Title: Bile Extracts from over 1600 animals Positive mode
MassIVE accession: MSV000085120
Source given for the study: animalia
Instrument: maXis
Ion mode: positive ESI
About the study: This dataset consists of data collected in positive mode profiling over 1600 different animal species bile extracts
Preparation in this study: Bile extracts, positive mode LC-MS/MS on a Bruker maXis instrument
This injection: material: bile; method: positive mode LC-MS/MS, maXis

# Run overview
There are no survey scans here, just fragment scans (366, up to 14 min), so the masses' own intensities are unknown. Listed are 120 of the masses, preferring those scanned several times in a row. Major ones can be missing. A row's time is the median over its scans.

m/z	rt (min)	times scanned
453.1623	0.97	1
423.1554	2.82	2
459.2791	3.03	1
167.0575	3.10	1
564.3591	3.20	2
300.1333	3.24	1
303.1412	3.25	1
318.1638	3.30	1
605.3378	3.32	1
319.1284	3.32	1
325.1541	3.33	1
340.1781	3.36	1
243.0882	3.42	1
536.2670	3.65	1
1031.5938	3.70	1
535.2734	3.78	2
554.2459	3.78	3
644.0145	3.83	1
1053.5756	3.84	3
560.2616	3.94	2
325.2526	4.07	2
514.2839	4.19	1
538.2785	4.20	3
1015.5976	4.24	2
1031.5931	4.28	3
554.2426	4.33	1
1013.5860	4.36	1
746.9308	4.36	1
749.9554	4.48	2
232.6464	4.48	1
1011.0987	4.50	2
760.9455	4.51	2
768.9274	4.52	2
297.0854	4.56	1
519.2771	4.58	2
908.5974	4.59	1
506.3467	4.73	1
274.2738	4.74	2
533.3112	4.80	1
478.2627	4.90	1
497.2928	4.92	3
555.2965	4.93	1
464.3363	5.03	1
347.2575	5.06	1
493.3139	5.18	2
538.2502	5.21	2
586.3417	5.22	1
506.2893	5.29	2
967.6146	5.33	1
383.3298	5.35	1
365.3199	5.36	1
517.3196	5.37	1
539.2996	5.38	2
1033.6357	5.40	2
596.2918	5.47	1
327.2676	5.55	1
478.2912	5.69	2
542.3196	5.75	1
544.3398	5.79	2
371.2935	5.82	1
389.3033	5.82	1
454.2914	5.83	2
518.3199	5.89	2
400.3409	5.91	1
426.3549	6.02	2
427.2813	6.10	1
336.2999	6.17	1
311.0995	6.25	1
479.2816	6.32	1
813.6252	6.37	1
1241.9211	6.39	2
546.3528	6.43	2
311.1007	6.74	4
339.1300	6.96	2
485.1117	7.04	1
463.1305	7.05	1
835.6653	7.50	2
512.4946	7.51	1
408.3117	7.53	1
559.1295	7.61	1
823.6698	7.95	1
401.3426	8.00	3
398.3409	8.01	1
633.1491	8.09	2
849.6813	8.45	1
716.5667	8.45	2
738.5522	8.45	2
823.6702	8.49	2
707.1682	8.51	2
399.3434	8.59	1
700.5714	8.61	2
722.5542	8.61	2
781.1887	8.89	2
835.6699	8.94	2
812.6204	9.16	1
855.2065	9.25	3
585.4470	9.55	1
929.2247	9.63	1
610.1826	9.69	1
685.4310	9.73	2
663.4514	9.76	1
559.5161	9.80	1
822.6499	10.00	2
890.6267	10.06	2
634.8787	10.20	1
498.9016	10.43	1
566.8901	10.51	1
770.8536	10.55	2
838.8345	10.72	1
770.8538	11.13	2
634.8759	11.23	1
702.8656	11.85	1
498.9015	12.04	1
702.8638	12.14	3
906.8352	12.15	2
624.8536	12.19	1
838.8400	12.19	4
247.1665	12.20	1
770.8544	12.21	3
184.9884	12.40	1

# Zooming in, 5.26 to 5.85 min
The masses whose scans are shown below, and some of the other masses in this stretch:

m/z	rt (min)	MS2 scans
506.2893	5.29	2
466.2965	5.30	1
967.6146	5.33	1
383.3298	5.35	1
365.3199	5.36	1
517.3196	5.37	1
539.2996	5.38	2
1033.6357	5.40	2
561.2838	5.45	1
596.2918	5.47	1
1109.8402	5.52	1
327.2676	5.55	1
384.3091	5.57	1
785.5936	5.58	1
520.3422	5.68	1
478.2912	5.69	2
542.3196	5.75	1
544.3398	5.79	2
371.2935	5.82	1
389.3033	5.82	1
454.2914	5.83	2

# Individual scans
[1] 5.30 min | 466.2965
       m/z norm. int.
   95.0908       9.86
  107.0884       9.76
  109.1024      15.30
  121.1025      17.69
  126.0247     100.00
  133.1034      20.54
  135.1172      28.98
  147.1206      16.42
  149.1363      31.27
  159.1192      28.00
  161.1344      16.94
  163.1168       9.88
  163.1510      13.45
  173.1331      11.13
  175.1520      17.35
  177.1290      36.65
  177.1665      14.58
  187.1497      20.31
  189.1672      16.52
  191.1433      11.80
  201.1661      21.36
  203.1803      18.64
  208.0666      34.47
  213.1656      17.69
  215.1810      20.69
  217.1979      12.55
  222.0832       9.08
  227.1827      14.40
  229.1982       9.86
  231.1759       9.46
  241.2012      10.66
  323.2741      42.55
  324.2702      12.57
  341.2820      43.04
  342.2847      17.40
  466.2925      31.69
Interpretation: The ion is C26H44NO4S+.
Peaks:
- 109.1024: C8H13+
- 121.1025: C9H13+
- 133.1034: C10H13+
- 135.1172: C10H15+
- 147.1206: C8H19S+
- 161.1344: C12H17+
- 163.1168: C8H19OS+
- 173.1331: C13H17+
- 175.1520: C10H23S+
- 177.1290: C12H17O+
- 177.1665: C13H21+
- 187.1497: C14H19+
- 189.1672: C11H25S+
- 191.1433: C13H19O+
- 203.1803: C15H23+
- 208.0666: C7H14NO4S+
- 213.1656: C16H21+
- 215.1810: C16H23+
- 231.1759: C16H23O+
- 241.2012: C15H29S+
- 323.2741: C24H35+
- 341.2820: C24H37O+

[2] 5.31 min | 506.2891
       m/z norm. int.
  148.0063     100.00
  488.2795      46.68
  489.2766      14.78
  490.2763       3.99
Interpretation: Level 2: Taurolithocholic acid | C26H45NO5S | [M+Na]+ | CC(CCC(=O)NCCS(=O)(=O)O)C1CCC2C3CCC4CC(O)CCC4(C)C3CCC12C Ambiguous: CC(CCC(=O)NCCS(=O)(=O)O)C1CCC2C3CCC4CCCCC4(C)C3CC(O)C12C fits too.
Peaks:
- 488.2795: C26H43NNaO4S+

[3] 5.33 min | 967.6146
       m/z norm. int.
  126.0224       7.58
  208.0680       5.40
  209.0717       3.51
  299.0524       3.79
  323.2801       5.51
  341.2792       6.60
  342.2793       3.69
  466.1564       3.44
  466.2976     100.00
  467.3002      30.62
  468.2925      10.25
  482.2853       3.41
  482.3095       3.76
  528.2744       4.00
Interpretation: The ion is C52H91N2O10S2+. Class: Steroids and steroid derivatives.
Peaks:
- 126.0224: C2H8NO3S+
- 323.2801: C21H39S+
- 341.2792: C19H37N2O3+

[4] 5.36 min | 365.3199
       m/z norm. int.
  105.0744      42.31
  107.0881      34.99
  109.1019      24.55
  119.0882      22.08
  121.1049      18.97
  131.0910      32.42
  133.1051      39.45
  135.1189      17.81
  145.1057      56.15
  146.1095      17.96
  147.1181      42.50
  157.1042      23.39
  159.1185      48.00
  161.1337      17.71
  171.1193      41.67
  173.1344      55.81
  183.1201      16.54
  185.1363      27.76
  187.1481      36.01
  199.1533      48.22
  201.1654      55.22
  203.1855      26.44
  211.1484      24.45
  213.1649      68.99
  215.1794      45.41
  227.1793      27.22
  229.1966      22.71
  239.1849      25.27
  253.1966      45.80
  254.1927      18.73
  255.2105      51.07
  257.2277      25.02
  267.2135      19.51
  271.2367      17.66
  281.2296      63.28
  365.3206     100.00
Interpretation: Ion formula probably C27H41+.
Peaks:
- 109.1019: C8H13+
- 135.1189: C10H15+
- 147.1181: C11H15+
- 159.1185: C12H15+
- 161.1337: C12H17+
- 171.1193: C13H15+
- 173.1344: C13H17+
- 187.1481: C14H19+
- 201.1654: C15H21+
- 211.1484: C16H19+
- 213.1649: C16H21+
- 215.1794: C16H23+
- 227.1793: C17H23+
- 229.1966: C17H25+
- 253.1966: C19H25+
- 255.2105: C19H27+
- 257.2277: C19H29+
- 267.2135: C20H27+
- 281.2296: C21H29+
- 365.3206: precursor

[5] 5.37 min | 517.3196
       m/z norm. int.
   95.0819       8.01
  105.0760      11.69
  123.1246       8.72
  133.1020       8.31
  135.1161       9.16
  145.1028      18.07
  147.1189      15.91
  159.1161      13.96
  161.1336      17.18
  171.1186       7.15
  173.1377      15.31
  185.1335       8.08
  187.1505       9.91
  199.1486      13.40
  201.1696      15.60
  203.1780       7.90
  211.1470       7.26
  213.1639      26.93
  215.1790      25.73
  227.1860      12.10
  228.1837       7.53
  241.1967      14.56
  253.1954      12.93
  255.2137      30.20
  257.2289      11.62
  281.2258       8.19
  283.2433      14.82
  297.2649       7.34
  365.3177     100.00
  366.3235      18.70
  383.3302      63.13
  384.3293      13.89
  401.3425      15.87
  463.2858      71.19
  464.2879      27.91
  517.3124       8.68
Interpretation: Likely formula C27H48O7S ([M+H]+, ion C27H49O7S+). Class: Steroids and steroid derivatives.
Peaks:
- 133.1020: C10H13+
- 135.1161: C10H15+
- 145.1028: C11H13+
- 147.1189: C11H15+
- 159.1161: C12H15+
- 161.1336: C12H17+
- 171.1186: C13H15+
- 173.1377: C10H21S+
- 185.1335: C14H17+
- 199.1486: C15H19+
- 201.1696: C12H25S+
- 211.1470: C16H19+
- 213.1639: C16H21+
- 215.1790: C16H23+
- 227.1860: C14H27S+
- 241.1967: C18H25+
- 253.1954: C19H25+
- 281.2258: C21H29+
- 283.2433: C21H31+
- 297.2649: C19H37S+
- 401.3425: C24H49O2S+
- 463.2858: C27H43O4S+

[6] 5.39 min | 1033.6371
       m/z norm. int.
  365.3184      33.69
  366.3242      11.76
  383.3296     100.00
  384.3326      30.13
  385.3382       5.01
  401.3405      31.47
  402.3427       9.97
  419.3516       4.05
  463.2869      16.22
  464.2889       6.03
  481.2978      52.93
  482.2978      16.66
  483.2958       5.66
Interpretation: Elutes with scan 5, and the two masses fit one molecule, C27H48O7S, as [M+H]+ there and [2M+H]+ here. The ion is then C54H97O14S2+.
Peaks:
- 365.3184: C27H41+
- 383.3296: C27H43O+
- 401.3405: C27H45O2+
- 419.3516: C27H47O3+

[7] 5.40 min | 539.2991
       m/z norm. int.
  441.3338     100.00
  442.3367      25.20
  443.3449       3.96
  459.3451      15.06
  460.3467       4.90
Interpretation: Appears at about the same time as scan 5, and the two masses fit one molecule, C27H48O7S, as [M+H]+ there and [M+Na]+ here. So this ion is probably C27H48NaO7S+.
Peaks:
- 441.3338: C27H46NaO3+
- 459.3451: C27H48NaO4+

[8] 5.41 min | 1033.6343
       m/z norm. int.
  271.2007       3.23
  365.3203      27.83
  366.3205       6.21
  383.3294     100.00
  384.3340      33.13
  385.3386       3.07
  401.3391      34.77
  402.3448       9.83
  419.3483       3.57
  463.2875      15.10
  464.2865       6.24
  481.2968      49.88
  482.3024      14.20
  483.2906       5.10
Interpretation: Elutes with scan 5, and the two masses fit one molecule, C27H48O7S, as [M+H]+ there and [2M+H]+ here. So this ion is probably C54H97O14S2+.
Peaks:
- 365.3203: C27H41+
- 383.3294: C27H43O+
- 401.3391: C27H45O2+

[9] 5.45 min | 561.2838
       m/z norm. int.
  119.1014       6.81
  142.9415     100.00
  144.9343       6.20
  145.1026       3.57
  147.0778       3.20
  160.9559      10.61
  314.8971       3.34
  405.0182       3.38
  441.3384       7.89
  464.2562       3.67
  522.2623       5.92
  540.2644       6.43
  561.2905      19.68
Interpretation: Elutes with scan 5, and the two masses fit one molecule, C27H48O7S, as [M+H]+ there and [M+2Na-H]+ here. From this scan alone: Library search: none. Tentative formulas, best first: C29H46NaO7S+, score 0.13.

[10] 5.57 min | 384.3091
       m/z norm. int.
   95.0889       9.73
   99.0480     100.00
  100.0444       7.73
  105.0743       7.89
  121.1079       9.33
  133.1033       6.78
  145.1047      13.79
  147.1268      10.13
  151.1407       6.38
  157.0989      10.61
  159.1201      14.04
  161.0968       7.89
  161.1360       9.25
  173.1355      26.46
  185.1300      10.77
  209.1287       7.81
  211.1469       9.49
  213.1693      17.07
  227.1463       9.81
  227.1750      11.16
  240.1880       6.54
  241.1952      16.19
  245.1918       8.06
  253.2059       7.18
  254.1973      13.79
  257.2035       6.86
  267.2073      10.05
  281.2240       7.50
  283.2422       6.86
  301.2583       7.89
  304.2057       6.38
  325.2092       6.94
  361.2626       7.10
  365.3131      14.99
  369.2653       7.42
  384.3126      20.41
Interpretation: Ion formula probably C22H42NO4+. A better scan would help confirm this. Some main peaks are unassigned, so the spectrum may be mixed.

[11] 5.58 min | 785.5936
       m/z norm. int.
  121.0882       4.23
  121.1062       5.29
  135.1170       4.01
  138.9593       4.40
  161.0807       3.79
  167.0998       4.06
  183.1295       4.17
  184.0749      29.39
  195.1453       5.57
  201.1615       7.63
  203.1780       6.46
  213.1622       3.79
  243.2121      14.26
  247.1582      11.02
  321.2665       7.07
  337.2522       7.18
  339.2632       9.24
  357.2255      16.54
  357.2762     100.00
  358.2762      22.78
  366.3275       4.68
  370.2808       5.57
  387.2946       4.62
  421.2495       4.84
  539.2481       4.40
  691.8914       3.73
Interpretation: Ion formula probably C48H81O8+.

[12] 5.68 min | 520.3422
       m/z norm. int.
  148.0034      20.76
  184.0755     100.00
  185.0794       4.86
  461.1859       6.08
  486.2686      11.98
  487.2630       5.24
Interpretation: Likely formula C26H50NO7P ([M+H]+, ion C26H51NO7P+). Class: Glycerophospholipids. A better scan would help confirm this.

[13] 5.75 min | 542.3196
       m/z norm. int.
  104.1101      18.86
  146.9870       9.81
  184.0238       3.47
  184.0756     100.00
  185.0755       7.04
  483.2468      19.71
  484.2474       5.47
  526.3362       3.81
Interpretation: Ion formula probably C26H50NNaO7P+. Class: Glycerophospholipids.
Peaks:
- 483.2468: C23H41NaO7P+

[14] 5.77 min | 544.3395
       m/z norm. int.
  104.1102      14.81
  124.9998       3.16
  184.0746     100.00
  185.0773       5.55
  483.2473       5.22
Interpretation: Likely the lipid LPC 20:4 (C28H50NO7P, [M+H]+).

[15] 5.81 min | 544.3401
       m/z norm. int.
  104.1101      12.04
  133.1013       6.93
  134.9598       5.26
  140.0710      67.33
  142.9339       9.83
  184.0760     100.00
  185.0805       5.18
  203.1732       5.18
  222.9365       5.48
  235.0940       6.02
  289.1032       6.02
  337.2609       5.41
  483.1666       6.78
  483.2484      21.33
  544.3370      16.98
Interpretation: Ion formula probably C28H51NO7P+. Class: Glycerophospholipids.
Peaks:
- 133.1013: C10H13+
- 140.0710: C7H10NO2+
- 544.3370: precursor

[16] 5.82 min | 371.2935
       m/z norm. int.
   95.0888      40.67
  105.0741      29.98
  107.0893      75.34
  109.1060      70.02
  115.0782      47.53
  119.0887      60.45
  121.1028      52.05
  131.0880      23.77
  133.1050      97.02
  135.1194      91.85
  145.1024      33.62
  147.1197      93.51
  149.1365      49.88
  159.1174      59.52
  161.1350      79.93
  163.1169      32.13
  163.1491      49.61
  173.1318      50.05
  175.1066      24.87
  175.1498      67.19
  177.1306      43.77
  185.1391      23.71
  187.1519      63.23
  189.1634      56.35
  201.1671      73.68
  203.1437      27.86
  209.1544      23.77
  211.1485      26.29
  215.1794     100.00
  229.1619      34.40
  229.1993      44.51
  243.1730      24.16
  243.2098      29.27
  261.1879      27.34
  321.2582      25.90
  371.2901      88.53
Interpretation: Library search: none. Formula: undetermined. Fragments with one fitting formula: 145.1024 C11H13+, 121.1028 C9H13+.

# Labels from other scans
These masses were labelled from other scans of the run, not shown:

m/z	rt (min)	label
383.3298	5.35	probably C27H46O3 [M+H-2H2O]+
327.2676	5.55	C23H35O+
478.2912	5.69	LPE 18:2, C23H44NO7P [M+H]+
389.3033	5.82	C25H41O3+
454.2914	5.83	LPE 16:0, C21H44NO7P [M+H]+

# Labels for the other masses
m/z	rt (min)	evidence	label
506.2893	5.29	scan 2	putatively Taurolithocholic acid or an isomer, C26H45NO5S [M+Na]+
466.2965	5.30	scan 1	C26H44NO4S+
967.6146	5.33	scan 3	C52H91N2O10S2+
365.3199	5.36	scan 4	tentatively C27H41+
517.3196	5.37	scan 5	probably C27H48O7S [M+H]+
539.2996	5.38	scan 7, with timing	probably [M+Na]+ of the molecule that gives 517.3196 (C27H48O7S)
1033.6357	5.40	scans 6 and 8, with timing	probably [2M+H]+ of the molecule that gives 517.3196 (C27H48O7S)
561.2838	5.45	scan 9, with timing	probably [M+2Na-H]+ of the molecule that gives 517.3196 (C27H48O7S)
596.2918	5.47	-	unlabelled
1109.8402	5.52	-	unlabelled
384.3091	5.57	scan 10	tentatively C22H42NO4+ (the spectrum may be mixed)
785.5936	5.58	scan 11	tentatively C48H81O8+
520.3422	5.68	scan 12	probably C26H50NO7P [M+H]+
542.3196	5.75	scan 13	tentatively C26H50NNaO7P+
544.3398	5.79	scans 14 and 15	likely LPC 20:4, C28H50NO7P [M+H]+
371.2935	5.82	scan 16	unlabelled

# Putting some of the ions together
- At 5.37 min, 4 masses probably come from one molecule, C27H48O7S: 517.3196 [M+H]+, 539.2996 [M+Na]+, 561.2838 [M+2Na-H]+ and 1033.6357 [2M+H]+.